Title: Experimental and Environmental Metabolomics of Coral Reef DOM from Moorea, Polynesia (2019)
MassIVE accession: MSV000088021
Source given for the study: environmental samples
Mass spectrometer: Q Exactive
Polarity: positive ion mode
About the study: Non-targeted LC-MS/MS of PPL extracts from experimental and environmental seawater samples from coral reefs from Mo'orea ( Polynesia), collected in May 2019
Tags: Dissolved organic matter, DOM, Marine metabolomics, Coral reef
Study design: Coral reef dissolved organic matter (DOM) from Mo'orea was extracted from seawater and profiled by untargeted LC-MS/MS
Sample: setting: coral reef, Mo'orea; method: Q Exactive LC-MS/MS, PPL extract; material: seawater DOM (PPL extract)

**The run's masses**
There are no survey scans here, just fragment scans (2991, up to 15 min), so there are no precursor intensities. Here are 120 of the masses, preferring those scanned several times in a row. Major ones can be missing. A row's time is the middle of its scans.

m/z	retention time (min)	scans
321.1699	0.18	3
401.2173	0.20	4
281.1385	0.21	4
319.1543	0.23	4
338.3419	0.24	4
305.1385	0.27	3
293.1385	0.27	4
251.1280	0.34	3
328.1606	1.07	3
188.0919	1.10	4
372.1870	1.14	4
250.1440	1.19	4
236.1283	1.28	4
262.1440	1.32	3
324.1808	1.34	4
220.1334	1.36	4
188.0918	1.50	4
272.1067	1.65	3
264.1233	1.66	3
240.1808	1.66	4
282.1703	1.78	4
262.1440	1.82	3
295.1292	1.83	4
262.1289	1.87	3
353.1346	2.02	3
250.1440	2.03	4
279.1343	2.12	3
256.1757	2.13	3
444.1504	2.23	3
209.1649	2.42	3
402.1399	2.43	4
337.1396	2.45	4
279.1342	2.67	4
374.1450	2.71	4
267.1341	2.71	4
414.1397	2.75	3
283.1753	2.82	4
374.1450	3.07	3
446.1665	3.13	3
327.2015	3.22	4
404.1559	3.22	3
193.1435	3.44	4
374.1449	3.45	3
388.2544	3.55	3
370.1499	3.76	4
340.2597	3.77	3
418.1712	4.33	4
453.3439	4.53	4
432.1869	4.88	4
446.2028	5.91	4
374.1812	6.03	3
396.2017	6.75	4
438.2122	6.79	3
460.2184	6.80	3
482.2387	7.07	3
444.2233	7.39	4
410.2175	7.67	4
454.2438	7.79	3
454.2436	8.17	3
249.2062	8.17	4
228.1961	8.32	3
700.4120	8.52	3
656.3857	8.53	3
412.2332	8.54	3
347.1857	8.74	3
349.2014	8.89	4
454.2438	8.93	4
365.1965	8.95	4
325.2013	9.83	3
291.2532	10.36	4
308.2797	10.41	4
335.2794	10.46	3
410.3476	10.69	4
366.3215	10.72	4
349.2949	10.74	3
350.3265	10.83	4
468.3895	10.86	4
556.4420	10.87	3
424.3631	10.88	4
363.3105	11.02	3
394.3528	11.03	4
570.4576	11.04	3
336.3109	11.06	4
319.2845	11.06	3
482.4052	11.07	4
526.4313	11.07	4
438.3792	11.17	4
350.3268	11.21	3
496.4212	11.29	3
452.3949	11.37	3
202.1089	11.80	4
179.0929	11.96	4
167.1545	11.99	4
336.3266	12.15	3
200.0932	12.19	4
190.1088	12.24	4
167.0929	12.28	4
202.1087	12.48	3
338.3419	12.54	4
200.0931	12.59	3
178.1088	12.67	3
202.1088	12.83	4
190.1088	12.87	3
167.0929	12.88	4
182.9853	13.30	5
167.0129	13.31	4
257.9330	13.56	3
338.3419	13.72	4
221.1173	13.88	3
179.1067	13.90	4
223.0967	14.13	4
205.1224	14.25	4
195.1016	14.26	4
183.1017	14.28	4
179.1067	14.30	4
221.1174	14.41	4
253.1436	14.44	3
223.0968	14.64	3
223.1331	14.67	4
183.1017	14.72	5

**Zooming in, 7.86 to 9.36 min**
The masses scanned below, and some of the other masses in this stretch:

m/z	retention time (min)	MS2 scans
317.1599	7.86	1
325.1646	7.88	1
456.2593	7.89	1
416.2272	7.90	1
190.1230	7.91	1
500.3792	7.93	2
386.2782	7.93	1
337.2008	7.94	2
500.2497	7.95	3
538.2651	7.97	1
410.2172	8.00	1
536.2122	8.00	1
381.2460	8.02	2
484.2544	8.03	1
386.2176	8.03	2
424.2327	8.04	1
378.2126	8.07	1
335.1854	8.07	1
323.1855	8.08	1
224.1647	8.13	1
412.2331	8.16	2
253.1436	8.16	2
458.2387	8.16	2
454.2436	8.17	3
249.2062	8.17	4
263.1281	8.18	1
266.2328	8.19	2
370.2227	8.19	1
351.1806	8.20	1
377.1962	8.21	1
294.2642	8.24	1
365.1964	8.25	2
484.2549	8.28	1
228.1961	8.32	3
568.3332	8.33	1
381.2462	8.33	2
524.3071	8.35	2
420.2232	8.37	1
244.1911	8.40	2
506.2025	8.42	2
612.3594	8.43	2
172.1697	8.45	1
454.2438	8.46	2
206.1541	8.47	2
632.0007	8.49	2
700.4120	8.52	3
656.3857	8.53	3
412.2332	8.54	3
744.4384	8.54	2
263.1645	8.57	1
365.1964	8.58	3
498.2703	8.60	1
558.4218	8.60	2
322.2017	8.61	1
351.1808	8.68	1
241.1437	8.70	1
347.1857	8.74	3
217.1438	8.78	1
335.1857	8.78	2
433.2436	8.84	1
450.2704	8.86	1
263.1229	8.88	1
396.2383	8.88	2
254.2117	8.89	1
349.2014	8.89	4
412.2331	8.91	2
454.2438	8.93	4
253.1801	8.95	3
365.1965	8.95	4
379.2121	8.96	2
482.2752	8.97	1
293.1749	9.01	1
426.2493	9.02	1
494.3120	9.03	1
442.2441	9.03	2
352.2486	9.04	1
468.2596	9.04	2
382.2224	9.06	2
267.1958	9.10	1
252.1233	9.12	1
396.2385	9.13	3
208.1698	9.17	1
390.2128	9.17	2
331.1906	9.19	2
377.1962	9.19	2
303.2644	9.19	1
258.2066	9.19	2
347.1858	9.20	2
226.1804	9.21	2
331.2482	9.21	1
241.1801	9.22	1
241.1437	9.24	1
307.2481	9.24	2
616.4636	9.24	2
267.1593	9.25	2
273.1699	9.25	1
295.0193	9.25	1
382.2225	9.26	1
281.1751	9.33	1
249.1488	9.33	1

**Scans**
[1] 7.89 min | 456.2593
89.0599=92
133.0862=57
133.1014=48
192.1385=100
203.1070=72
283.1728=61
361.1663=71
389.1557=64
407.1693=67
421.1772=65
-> The ion is C23H38NO8+.
Peak assignments:
  203.1070 = C13H15O2+
  192.1385 = C12H18NO+
  133.1014 = C10H13+
  133.0862 = C6H13O3+
  89.0599 = C4H9O2+

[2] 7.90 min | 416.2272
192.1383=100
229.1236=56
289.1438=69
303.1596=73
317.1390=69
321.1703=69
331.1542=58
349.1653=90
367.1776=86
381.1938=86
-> The ion is C20H34NO8+.
Peak assignments:
  349.1653 = C19H25O6+
  331.1542 = C19H23O5+
  321.1703 = C18H25O5+
  317.1390 = C18H21O5+
  303.1596 = C18H23O4+
  289.1438 = C17H21O4+
  192.1383 = C12H18NO+

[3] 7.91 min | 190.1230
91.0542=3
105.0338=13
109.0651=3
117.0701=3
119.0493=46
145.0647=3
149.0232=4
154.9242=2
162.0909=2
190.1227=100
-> The ion is C12H16NO+.
Peak assignments:
  190.1227 = C12H16NO+ precursor
  162.0909 = C10H12NO+
  145.0647 = C10H9O+
  119.0493 = C8H7O+
  117.0701 = C9H9+
  109.0651 = C7H9O+
  105.0338 = C7H5O+
  91.0542 = C7H7+

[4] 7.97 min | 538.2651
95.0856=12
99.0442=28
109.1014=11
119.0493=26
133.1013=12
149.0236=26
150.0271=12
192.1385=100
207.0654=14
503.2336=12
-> Best ion formula, uncertain: C27H40NO10+.
Peak assignments:
  207.0654 = C11H11O4+
  192.1385 = C12H18NO+
  149.0236 = C8H5O3+
  133.1013 = C10H13+
  119.0493 = C8H7O+
  109.1014 = C8H13+
  99.0442 = C5H7O2+
  95.0856 = C7H11+

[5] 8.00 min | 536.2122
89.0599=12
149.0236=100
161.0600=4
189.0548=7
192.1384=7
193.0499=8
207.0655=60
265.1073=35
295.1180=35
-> Ion C26H34NO11+, likely [M+NH4]+ of C26H30O11; structure open.
Peak assignments:
  295.1180 = C15H19O6+
  265.1073 = C14H17O5+
  207.0655 = C11H11O4+
  193.0499 = C10H9O4+
  192.1384 = C12H18NO+
  189.0548 = C11H9O3+
  161.0600 = C10H9O2+
  149.0236 = C8H5O3+
  89.0599 = C4H9O2+

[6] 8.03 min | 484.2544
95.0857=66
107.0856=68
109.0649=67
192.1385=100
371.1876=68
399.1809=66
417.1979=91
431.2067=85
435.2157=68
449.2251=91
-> The ion is C24H38NO9+.
Peak assignments:
  431.2067 = C24H31O7+
  399.1809 = C23H27O6+
  192.1385 = C12H18NO+
  109.0649 = C7H9O+
  107.0856 = C8H11+
  95.0857 = C7H11+

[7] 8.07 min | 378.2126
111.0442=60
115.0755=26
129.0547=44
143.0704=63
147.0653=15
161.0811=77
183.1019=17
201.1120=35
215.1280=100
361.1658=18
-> [M+NH4]+ of C17H28O8; a weak lead is 9-[2-(5-carboxypentanoyloxy)ethoxy]-9-oxononanoic acid, O=C(O)CCCCCCCC(=O)OCCOC(=O)CCCCC(=O)O or something close to it.
Peak assignments:
  215.1280 = C11H19O4+
  201.1120 = C10H17O4+
  183.1019 = C10H15O3+
  161.0811 = C7H13O4+
  147.0653 = C6H11O4+
  143.0704 = C7H11O3+
  129.0547 = C6H9O3+
  115.0755 = C6H11O2+
  111.0442 = C6H7O2+

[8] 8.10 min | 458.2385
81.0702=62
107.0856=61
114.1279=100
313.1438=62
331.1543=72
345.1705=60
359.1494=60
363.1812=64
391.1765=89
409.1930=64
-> The ion is C22H36NO9+.
Peak assignments:
  391.1765 = C21H27O7+
  363.1812 = C20H27O6+
  359.1494 = C20H23O6+
  345.1705 = C20H25O5+
  331.1543 = C19H23O5+
  313.1438 = C19H21O4+
  107.0856 = C8H11+
  81.0702 = C6H9+

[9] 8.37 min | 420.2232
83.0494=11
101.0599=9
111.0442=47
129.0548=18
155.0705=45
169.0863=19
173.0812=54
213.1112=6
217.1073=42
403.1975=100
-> Ion C19H34NO9+, likely [M+NH4]+ of C19H30O9; structure open.
Peak assignments:
  403.1975 = C19H31O9+
  217.1073 = C10H17O5+
  173.0812 = C8H13O4+
  169.0863 = C9H13O3+
  155.0705 = C8H11O3+
  129.0548 = C6H9O3+
  111.0442 = C6H7O2+
  101.0599 = C5H9O2+
  83.0494 = C5H7O+

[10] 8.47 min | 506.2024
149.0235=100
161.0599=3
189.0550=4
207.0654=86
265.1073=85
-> Ion C25H32NO10+, likely [M+NH4]+ of C25H28O10; structure open. Likely class: Carboxylic acids and derivatives.
Peak assignments:
  265.1073 = C14H17O5+
  207.0654 = C11H11O4+
  149.0235 = C8H5O3+
Possible structures for C25H28O10 [M+NH4]+ (probability):
  CC(O)COC(=O)c1ccc(C(=O)OCC(C)OC(=O)c2ccc(C(=O)OCC(C)O)cc2)cc1 (6%)
  CC(O)COC(=O)c1ccccc1C(=O)OCC(C)OC(=O)c1ccccc1C(=O)OCC(C)O (in silico) (4%)
  other (90%)

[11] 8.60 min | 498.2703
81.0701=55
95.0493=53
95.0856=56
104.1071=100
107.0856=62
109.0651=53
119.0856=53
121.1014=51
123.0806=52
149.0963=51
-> The ion is C25H40NO9+.
Peak assignments:
  149.0963 = C10H13O+
  123.0806 = C8H11O+
  121.1014 = C9H13+
  119.0856 = C9H11+
  109.0651 = C7H9O+
  107.0856 = C8H11+
  95.0856 = C7H11+
  95.0493 = C6H7O+
  81.0701 = C6H9+

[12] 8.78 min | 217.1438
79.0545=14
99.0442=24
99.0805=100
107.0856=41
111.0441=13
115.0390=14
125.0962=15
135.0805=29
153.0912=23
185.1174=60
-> Ion C11H21O4+, likely [M+H]+ of C11H20O4; structure open.
Peak assignments:
  185.1174 = C10H17O3+
  153.0912 = C9H13O2+
  135.0805 = C9H11O+
  125.0962 = C8H13O+
  115.0390 = C5H7O3+
  111.0441 = C6H7O2+
  107.0856 = C8H11+
  99.0805 = C6H11O+
  99.0442 = C5H7O2+
  79.0545 = C6H7+

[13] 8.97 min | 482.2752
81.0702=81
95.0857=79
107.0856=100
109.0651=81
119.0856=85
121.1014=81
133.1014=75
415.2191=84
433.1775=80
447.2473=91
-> Ion C25H40NO8+, likely [M+NH4]+ of C25H36O8; structure open.
Peak assignments:
  133.1014 = C10H13+
  121.1014 = C9H13+
  119.0856 = C9H11+
  109.0651 = C7H9O+
  107.0856 = C8H11+
  95.0857 = C7H11+
  81.0702 = C6H9+
Possible structures for C25H36O8 [M+NH4]+ (probability):
  fumigatonoid B, CC1C2C(=O)OC(C)(C2O)C23OOCC45CCC(=O)OC(C)(C)C4CCC(C)C5(CC12C)O3 (9%)
  fumigatonoid C, CC1C2C(=O)OC(C)(OC34OCC56CCC(=O)OC(C)(C)C5CCC(C)C6(CC13C)O4)C2O (5%)
  other (86%)

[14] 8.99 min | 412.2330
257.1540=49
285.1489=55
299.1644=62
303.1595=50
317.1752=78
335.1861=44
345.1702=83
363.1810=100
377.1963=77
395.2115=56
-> Ion C21H34NO7+, likely [M+NH4]+ of C21H30O7; structure open.
Peak assignments:
  377.1963 = C21H29O6+
  363.1810 = C20H27O6+
  345.1702 = C20H25O5+
  335.1861 = C19H27O5+
  317.1752 = C19H25O4+
  303.1595 = C18H23O4+
  299.1644 = C19H23O3+
  285.1489 = C18H21O3+

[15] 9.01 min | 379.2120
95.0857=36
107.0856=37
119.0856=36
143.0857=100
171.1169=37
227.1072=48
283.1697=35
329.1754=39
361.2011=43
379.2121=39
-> The ion is C21H31O6+.
Peak assignments:
  379.2121 = C21H31O6+ precursor
  361.2011 = C21H29O5+
  329.1754 = C20H25O4+
  283.1697 = C19H23O2+
  171.1169 = C13H15+
  143.0857 = C11H11+
  119.0856 = C9H11+
  107.0856 = C8H11+
  95.0857 = C7H11+

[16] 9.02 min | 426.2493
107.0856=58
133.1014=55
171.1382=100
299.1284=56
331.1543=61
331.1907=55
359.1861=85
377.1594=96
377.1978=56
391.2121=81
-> Ion C22H36NO7+, likely [M+NH4]+ of C22H32O7; structure open.
Peak assignments:
  391.2121 = C22H31O6+
  359.1861 = C21H27O5+
  331.1907 = C20H27O4+
  331.1543 = C19H23O5+
  171.1382 = C10H19O2+
  133.1014 = C10H13+
  107.0856 = C8H11+

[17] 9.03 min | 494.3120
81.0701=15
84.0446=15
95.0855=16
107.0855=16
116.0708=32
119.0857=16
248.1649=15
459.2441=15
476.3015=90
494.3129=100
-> The ion is C27H44NO7+.
Peak assignments:
  494.3129 = C27H44NO7+ precursor
  476.3015 = C27H42NO6+
  248.1649 = C15H22NO2+
  119.0857 = C9H11+
  116.0708 = C5H10NO2+
  107.0855 = C8H11+
  95.0855 = C7H11+
  84.0446 = C4H6NO+
  81.0701 = C6H9+

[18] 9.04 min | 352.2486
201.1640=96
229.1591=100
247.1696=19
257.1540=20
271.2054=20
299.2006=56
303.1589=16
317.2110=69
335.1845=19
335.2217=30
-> Ion C20H34NO4+, likely [M+NH4]+ of C20H30O4; structure open.
Peak assignments:
  335.2217 = C20H31O4+
  317.2110 = C20H29O3+
  299.2006 = C20H27O2+
  271.2054 = C19H27O+
  257.1540 = C17H21O2+
  247.1696 = C16H23O2+
  201.1640 = C15H21+

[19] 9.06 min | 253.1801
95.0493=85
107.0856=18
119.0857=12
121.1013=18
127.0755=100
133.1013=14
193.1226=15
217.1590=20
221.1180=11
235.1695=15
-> Ion C15H25O3+, likely [M+H]+ of C15H24O3; structure open.
Peak assignments:
  235.1695 = C15H23O2+
  217.1590 = C15H21O+
  193.1226 = C12H17O2+
  133.1013 = C10H13+
  127.0755 = C7H11O2+
  121.1013 = C9H13+
  119.0857 = C9H11+
  107.0856 = C8H11+
  95.0493 = C6H7O+

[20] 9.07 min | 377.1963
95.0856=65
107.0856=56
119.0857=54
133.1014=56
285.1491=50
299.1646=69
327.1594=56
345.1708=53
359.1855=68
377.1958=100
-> The ion is C21H29O6+. Likely class: Prenol lipids.
Peak assignments:
  377.1958 = C21H29O6+ precursor
  359.1855 = C21H27O5+
  345.1708 = C20H25O5+
  327.1594 = C20H23O4+
  299.1646 = C19H23O3+
  285.1491 = C18H21O3+
  133.1014 = C10H13+
  119.0857 = C9H11+
  107.0856 = C8H11+
  95.0856 = C7H11+

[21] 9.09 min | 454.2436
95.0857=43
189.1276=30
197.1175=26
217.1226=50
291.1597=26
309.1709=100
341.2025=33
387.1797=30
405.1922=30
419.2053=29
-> Ion C23H36NO8+, likely [M+NH4]+ of C23H32O8; structure open.
Peak assignments:
  405.1922 = C22H29O7+
  387.1797 = C22H27O6+
  309.1709 = C17H25O5+
  291.1597 = C17H23O4+
  217.1226 = C14H17O2+
  197.1175 = C11H17O3+
  189.1276 = C13H17O+
  95.0857 = C7H11+

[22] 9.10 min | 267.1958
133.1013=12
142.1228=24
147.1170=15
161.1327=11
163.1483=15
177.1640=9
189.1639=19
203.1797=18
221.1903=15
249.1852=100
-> Ion C16H27O3+, likely [M+H]+ of C16H26O3; structure open.
Peak assignments:
  249.1852 = C16H25O2+
  221.1903 = C15H25O+
  203.1797 = C15H23+
  189.1639 = C14H21+
  177.1640 = C13H21+
  163.1483 = C12H19+
  161.1327 = C12H17+
  147.1170 = C11H15+
  133.1013 = C10H13+

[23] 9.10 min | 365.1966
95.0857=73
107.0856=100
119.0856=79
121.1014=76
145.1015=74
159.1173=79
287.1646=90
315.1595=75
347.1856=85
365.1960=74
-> The ion is C20H29O6+.
Peak assignments:
  365.1960 = C20H29O6+ precursor
  347.1856 = C20H27O5+
  315.1595 = C19H23O4+
  287.1646 = C18H23O3+
  159.1173 = C12H15+
  145.1015 = C11H13+
  121.1014 = C9H13+
  119.0856 = C9H11+
  107.0856 = C8H11+
  95.0857 = C7H11+

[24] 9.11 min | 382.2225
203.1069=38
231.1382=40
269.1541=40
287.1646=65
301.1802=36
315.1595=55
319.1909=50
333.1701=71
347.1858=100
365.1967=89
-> Ion C20H32NO6+, likely [M+NH4]+ of C20H28O6; structure open.
Peak assignments:
  365.1967 = C20H29O6+
  347.1858 = C20H27O5+
  333.1701 = C19H25O5+
  319.1909 = C19H27O4+
  315.1595 = C19H23O4+
  301.1802 = C19H25O3+
  287.1646 = C18H23O3+
  269.1541 = C18H21O2+
  231.1382 = C15H19O2+
  203.1069 = C13H15O2+

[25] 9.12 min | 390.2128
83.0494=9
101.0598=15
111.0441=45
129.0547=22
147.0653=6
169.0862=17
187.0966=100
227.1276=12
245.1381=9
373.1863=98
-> The ion is C18H32NO8+. Likely class: Carboxylic acids and derivatives.
Peak assignments:
  373.1863 = C18H29O8+
  245.1381 = C12H21O5+
  227.1276 = C12H19O4+
  187.0966 = C9H15O4+
  169.0862 = C9H13O3+
  147.0653 = C6H11O4+
  129.0547 = C6H9O3+
  111.0441 = C6H7O2+
  101.0598 = C5H9O2+
  83.0494 = C5H7O+

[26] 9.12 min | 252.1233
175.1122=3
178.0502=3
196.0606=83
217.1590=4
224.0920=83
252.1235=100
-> Likely CCOC(=O)c1cc(C(=O)OCC)c(C)nc1C (C13H17NO4, [M+H]+). Likely class: Pyridines and derivatives.
Peak assignments:
  252.1235 = C13H18NO4+ precursor
  224.0920 = C11H14NO4+
  196.0606 = C9H10NO4+
Possible structures for C13H17NO4 [M+H]+ (probability):
  CCOC(=O)c1cc(C(=O)OCC)c(C)nc1C (73%)
  diethyl 2-ethylpyridine-3,5-dicarboxylate, CCOC(=O)c1cnc(CC)c(C(=O)OCC)c1 (8%)
  other (19%)

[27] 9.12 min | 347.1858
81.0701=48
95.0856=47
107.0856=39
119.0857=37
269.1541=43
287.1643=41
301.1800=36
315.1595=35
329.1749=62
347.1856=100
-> The ion is C20H27O5+.
Peak assignments:
  347.1856 = C20H27O5+ precursor
  329.1749 = C20H25O4+
  315.1595 = C19H23O4+
  301.1800 = C19H25O3+
  287.1643 = C18H23O3+
  269.1541 = C18H21O2+
  119.0857 = C9H11+
  107.0856 = C8H11+
  95.0856 = C7H11+
  81.0701 = C6H9+

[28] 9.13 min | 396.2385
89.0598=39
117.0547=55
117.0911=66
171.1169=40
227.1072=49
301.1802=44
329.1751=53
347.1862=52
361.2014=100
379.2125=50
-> Ion C21H34NO6+, likely [M+NH4]+ of C21H30O6; structure open.
Peak assignments:
  379.2125 = C21H31O6+
  361.2014 = C21H29O5+
  347.1862 = C20H27O5+
  329.1751 = C20H25O4+
  301.1802 = C19H25O3+
  171.1169 = C13H15+
  117.0911 = C6H13O2+
  117.0547 = C5H9O3+

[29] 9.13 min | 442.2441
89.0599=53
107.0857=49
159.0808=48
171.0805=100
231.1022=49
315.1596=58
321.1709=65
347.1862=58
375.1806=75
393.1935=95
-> Ion C22H36NO8+, likely [M+NH4]+ of C22H32O8; structure open.
Peak assignments:
  375.1806 = C21H27O6+
  347.1862 = C20H27O5+
  321.1709 = C18H25O5+
  315.1596 = C19H23O4+
  231.1022 = C14H15O3+
  171.0805 = C12H11O+
  159.0808 = C11H11O+
  107.0857 = C8H11+
  89.0599 = C4H9O2+

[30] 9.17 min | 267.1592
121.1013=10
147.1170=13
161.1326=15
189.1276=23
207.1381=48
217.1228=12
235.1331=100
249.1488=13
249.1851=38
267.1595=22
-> Ion C15H23O4+, likely [M+H]+ of C15H22O4; structure open.
Peak assignments:
  267.1595 = C15H23O4+ precursor
  249.1488 = C15H21O3+
  235.1331 = C14H19O3+
  217.1228 = C14H17O2+
  207.1381 = C13H19O2+
  189.1276 = C13H17O+
  161.1326 = C12H17+
  147.1170 = C11H15+
  121.1013 = C9H13+

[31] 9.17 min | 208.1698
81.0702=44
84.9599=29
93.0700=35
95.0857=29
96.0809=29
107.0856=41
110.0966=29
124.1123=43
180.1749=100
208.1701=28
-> The ion is C13H22NO+.
Peak assignments:
  208.1701 = C13H22NO+ precursor
  180.1749 = C12H22N+
  124.1123 = C8H14N+
  110.0966 = C7H12N+
  107.0856 = C8H11+
  96.0809 = C6H10N+
  95.0857 = C7H11+
  93.0700 = C7H9+
  81.0702 = C6H9+

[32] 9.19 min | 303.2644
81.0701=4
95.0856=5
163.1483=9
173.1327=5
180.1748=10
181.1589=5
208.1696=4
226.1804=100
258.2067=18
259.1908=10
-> Best ion formula, uncertain: C16H35N2O3+.
Peak assignments:
  258.2067 = C14H28NO3+
  226.1804 = C13H24NO2+
  208.1696 = C13H22NO+
  163.1483 = C12H19+
  95.0856 = C7H11+
  81.0701 = C6H9+

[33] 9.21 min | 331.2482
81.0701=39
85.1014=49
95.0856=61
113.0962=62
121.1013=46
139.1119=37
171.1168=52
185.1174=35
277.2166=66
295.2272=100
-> Ion C18H35O5+, likely [M+H]+ of C18H34O5; structure open.
Peak assignments:
  295.2272 = C18H31O3+
  277.2166 = C18H29O2+
  185.1174 = C10H17O3+
  171.1168 = C13H15+
  139.1119 = C9H15O+
  121.1013 = C9H13+
  113.0962 = C7H13O+
  95.0856 = C7H11+
  85.1014 = C6H13+
  81.0701 = C6H9+

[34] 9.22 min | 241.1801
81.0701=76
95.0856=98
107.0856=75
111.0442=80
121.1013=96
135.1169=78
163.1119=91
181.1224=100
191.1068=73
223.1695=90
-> The ion is C14H25O3+.
Peak assignments:
  223.1695 = C14H23O2+
  181.1224 = C11H17O2+
  163.1119 = C11H15O+
  135.1169 = C10H15+
  121.1013 = C9H13+
  111.0442 = C6H7O2+
  107.0856 = C8H11+
  95.0856 = C7H11+
  81.0701 = C6H9+

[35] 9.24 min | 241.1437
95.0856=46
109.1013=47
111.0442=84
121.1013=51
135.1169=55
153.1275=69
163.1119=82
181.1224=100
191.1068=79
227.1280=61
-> The ion is C13H21O4+.
Peak assignments:
  227.1280 = C12H19O4+
  191.1068 = C12H15O2+
  181.1224 = C11H17O2+
  163.1119 = C11H15O+
  153.1275 = C10H17O+
  135.1169 = C10H15+
  121.1013 = C9H13+
  111.0442 = C6H7O2+
  109.1013 = C8H13+
  95.0856 = C7H11+

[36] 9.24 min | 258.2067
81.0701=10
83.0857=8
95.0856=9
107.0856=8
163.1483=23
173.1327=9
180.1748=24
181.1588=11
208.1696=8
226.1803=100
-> The ion is C14H28NO3+. Likely class: Fatty Acyls.
Peak assignments:
  226.1803 = C13H24NO2+
  208.1696 = C13H22NO+
  181.1588 = C12H21O+
  180.1748 = C12H22N+
  173.1327 = C13H17+
  163.1483 = C12H19+
  107.0856 = C8H11+
  95.0856 = C7H11+
  83.0857 = C6H11+
  81.0701 = C6H9+

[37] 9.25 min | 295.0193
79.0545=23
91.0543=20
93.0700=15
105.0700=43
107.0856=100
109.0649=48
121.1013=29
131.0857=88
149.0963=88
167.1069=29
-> Fragments with one fitting formula: 93.0700 C7H9+, 91.0543 C7H7+, 79.0545 C6H7+. Often a marker: 91.0543 (benzyl or tropylium); isomers are possible.

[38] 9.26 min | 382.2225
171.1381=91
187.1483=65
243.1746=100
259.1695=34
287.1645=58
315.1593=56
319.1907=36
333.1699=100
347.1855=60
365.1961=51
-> Ion C20H32NO6+, likely [M+NH4]+ of C20H28O6; structure open.
Peak assignments:
  365.1961 = C20H29O6+
  347.1855 = C20H27O5+
  333.1699 = C19H25O5+
  319.1907 = C19H27O4+
  315.1593 = C19H23O4+
  287.1645 = C18H23O3+
  259.1695 = C17H23O2+
  243.1746 = C17H23O+
  187.1483 = C14H19+
  171.1381 = C10H19O2+

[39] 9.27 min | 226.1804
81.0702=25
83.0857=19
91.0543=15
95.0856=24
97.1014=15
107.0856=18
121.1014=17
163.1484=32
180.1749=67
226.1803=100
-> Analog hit: Brassylic acid | O=C(O)CCCCCCCCCCCC(=O)O | [M+H-H2O]+ | delta -0.9840 | +HN -O. Ion formula C13H24NO2+. The link is tentative.
Peak assignments:
  226.1803 = C13H24NO2+ precursor
  180.1749 = C12H22N+
  163.1484 = C12H19+
  121.1014 = C9H13+
  107.0856 = C8H11+
  97.1014 = C7H13+
  95.0856 = C7H11+
  91.0543 = C7H7+
  83.0857 = C6H11+
  81.0702 = C6H9+

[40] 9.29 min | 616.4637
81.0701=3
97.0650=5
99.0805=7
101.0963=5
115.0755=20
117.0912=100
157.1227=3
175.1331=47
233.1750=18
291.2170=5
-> [M+NH4]+ of C30H62O11: PPG (10), CC(O)COC(C)COC(C)COC(C)COC(C)COC(C)COC(C)COC(C)COC(C)COC(C)CO, or an isomer much like it. Likely class: Organooxygen compounds.
Peak assignments:
  291.2170 = C15H31O5+
  233.1750 = C12H25O4+
  175.1331 = C9H19O3+
  117.0912 = C6H13O2+
  115.0755 = C6H11O2+
  101.0963 = C6H13O+
  99.0805 = C6H11O+
  97.0650 = C6H9O+
Possible structures for C30H62O11 [M+NH4]+ (probability):
  PPG (10), CC(O)COC(C)COC(C)COC(C)COC(C)COC(C)COC(C)COC(C)COC(C)COC(C)CO (47%)
  CC(O)COC(C)COC(C)COC(C)COC(C)COCC(C)OCC(C)OCC(C)OCC(C)OCC(C)O (10%)
  other (43%)

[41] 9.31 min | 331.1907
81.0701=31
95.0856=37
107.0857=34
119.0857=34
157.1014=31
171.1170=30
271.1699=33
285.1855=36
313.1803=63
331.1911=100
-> The ion is C20H27O4+.
Peak assignments:
  331.1911 = C20H27O4+ precursor
  313.1803 = C20H25O3+
  285.1855 = C19H25O2+
  271.1699 = C18H23O2+
  171.1170 = C13H15+
  157.1014 = C12H13+
  119.0857 = C9H11+
  107.0857 = C8H11+
  95.0856 = C7H11+
  81.0701 = C6H9+

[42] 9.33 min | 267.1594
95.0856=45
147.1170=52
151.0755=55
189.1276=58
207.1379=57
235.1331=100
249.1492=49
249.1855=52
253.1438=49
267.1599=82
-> The ion is C15H23O4+.
Peak assignments:
  267.1599 = C15H23O4+ precursor
  253.1438 = C14H21O4+
  249.1492 = C15H21O3+
  235.1331 = C14H19O3+
  207.1379 = C13H19O2+
  189.1276 = C13H17O+
  151.0755 = C9H11O2+
  147.1170 = C11H15+
  95.0856 = C7H11+

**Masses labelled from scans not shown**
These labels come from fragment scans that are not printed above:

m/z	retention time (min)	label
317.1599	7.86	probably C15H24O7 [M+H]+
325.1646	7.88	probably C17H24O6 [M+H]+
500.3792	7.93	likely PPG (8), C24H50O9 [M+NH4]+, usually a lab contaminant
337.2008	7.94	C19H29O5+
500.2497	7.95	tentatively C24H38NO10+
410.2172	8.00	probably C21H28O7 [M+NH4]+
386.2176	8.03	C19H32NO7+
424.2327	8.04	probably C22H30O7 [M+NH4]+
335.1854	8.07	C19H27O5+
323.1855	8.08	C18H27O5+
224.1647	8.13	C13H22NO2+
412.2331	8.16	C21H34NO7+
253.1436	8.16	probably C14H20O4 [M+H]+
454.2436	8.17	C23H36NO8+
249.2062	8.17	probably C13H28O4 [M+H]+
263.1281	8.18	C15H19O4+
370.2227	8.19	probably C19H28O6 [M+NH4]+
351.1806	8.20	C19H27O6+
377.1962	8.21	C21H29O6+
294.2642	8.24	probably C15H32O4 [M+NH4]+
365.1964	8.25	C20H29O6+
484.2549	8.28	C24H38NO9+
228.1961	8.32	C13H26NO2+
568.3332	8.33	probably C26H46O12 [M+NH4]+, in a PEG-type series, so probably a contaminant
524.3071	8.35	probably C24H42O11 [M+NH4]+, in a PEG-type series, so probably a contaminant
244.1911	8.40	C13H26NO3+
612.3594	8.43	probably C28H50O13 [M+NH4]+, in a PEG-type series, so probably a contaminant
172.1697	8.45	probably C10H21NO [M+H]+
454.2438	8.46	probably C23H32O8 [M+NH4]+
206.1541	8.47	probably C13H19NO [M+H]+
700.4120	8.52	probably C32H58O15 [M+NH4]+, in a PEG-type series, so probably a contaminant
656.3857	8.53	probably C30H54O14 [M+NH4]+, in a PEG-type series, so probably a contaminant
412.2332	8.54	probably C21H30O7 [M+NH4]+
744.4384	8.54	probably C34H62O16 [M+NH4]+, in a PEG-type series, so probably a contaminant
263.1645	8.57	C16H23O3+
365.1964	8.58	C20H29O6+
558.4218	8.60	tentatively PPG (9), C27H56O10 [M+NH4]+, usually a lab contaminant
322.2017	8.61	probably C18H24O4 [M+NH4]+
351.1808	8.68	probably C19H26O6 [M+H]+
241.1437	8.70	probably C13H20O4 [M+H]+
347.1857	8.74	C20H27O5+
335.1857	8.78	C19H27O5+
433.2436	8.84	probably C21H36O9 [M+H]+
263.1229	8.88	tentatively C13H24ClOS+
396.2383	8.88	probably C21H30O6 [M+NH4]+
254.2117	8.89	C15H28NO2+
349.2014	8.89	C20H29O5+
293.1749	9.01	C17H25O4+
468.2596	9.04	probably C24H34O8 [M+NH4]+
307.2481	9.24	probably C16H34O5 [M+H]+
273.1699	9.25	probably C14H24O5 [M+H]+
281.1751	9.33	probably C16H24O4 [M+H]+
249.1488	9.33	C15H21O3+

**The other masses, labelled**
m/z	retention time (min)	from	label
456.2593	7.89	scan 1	C23H38NO8+
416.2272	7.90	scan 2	C20H34NO8+
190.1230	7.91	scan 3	C12H16NO+
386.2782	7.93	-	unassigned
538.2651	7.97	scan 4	tentatively C27H40NO10+
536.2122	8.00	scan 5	probably C26H30O11 [M+NH4]+
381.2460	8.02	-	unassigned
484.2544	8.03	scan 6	C24H38NO9+
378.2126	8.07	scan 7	tentatively 9-[2-(5-carboxypentanoyloxy)ethoxy]-9-oxononanoic acid or an isomer, C17H28O8 [M+NH4]+, usually a lab contaminant
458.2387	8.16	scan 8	C22H36NO9+
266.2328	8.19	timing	probably [M+NH4]+ of the molecule that gives 249.2062 (C13H28O4)
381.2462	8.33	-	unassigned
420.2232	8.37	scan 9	probably C19H30O9 [M+NH4]+
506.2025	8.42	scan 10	probably C25H28O10 [M+NH4]+
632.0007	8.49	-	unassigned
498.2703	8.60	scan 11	C25H40NO9+
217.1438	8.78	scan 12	probably C11H20O4 [M+H]+
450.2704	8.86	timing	probably [M+NH4]+ of the molecule that gives 433.2436 (C21H36O9)
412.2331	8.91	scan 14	probably C21H30O7 [M+NH4]+
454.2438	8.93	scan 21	probably C23H32O8 [M+NH4]+
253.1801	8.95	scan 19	probably C15H24O3 [M+H]+
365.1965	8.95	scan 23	C20H29O6+
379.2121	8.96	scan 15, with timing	probably [M+H]+ of the molecule that gives 396.2383 (C21H30O6)
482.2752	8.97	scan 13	probably C25H36O8 [M+NH4]+
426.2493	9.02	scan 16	probably C22H32O7 [M+NH4]+
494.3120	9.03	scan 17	C27H44NO7+
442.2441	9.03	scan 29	probably C22H32O8 [M+NH4]+
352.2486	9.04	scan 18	probably C20H30O4 [M+NH4]+
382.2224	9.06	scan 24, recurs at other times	probably C20H28O6 [M+NH4]+ (perhaps background, or a peak's tail)
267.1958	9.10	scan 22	probably C16H26O3 [M+H]+
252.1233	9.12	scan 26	likely CCOC(=O)c1cc(C(=O)OCC)c(C)nc1C, C13H17NO4 [M+H]+
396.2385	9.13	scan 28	probably C21H30O6 [M+NH4]+
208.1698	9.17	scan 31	C13H22NO+
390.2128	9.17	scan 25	C18H32NO8+
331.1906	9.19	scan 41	C20H27O4+
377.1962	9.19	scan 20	C21H29O6+
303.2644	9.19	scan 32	tentatively C16H35N2O3+
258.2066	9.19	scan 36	C14H28NO3+
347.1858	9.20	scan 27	C20H27O5+
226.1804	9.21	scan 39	C13H24NO2+
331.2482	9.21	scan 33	probably C18H34O5 [M+H]+
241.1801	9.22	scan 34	C14H25O3+
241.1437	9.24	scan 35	C13H21O4+
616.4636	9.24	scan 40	PPG (10) or an isomer, C30H62O11 [M+NH4]+, usually a lab contaminant
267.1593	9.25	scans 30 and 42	probably C15H22O4 [M+H]+
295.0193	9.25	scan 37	unassigned
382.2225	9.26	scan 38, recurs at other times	probably C20H28O6 [M+NH4]+ (perhaps background, or a peak's tail)

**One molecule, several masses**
- At 8.17 min, 2 masses probably come from one molecule, C13H28O4: 249.2062 [M+H]+ and 266.2328 [M+NH4]+.
- At 8.84 min, 2 masses probably come from one molecule, C21H36O9: 433.2436 [M+H]+ and 450.2704 [M+NH4]+.
- At 8.88 min, 2 masses probably come from one molecule, C21H30O6: 396.2383 [M+NH4]+ and 379.2121 [M+H]+.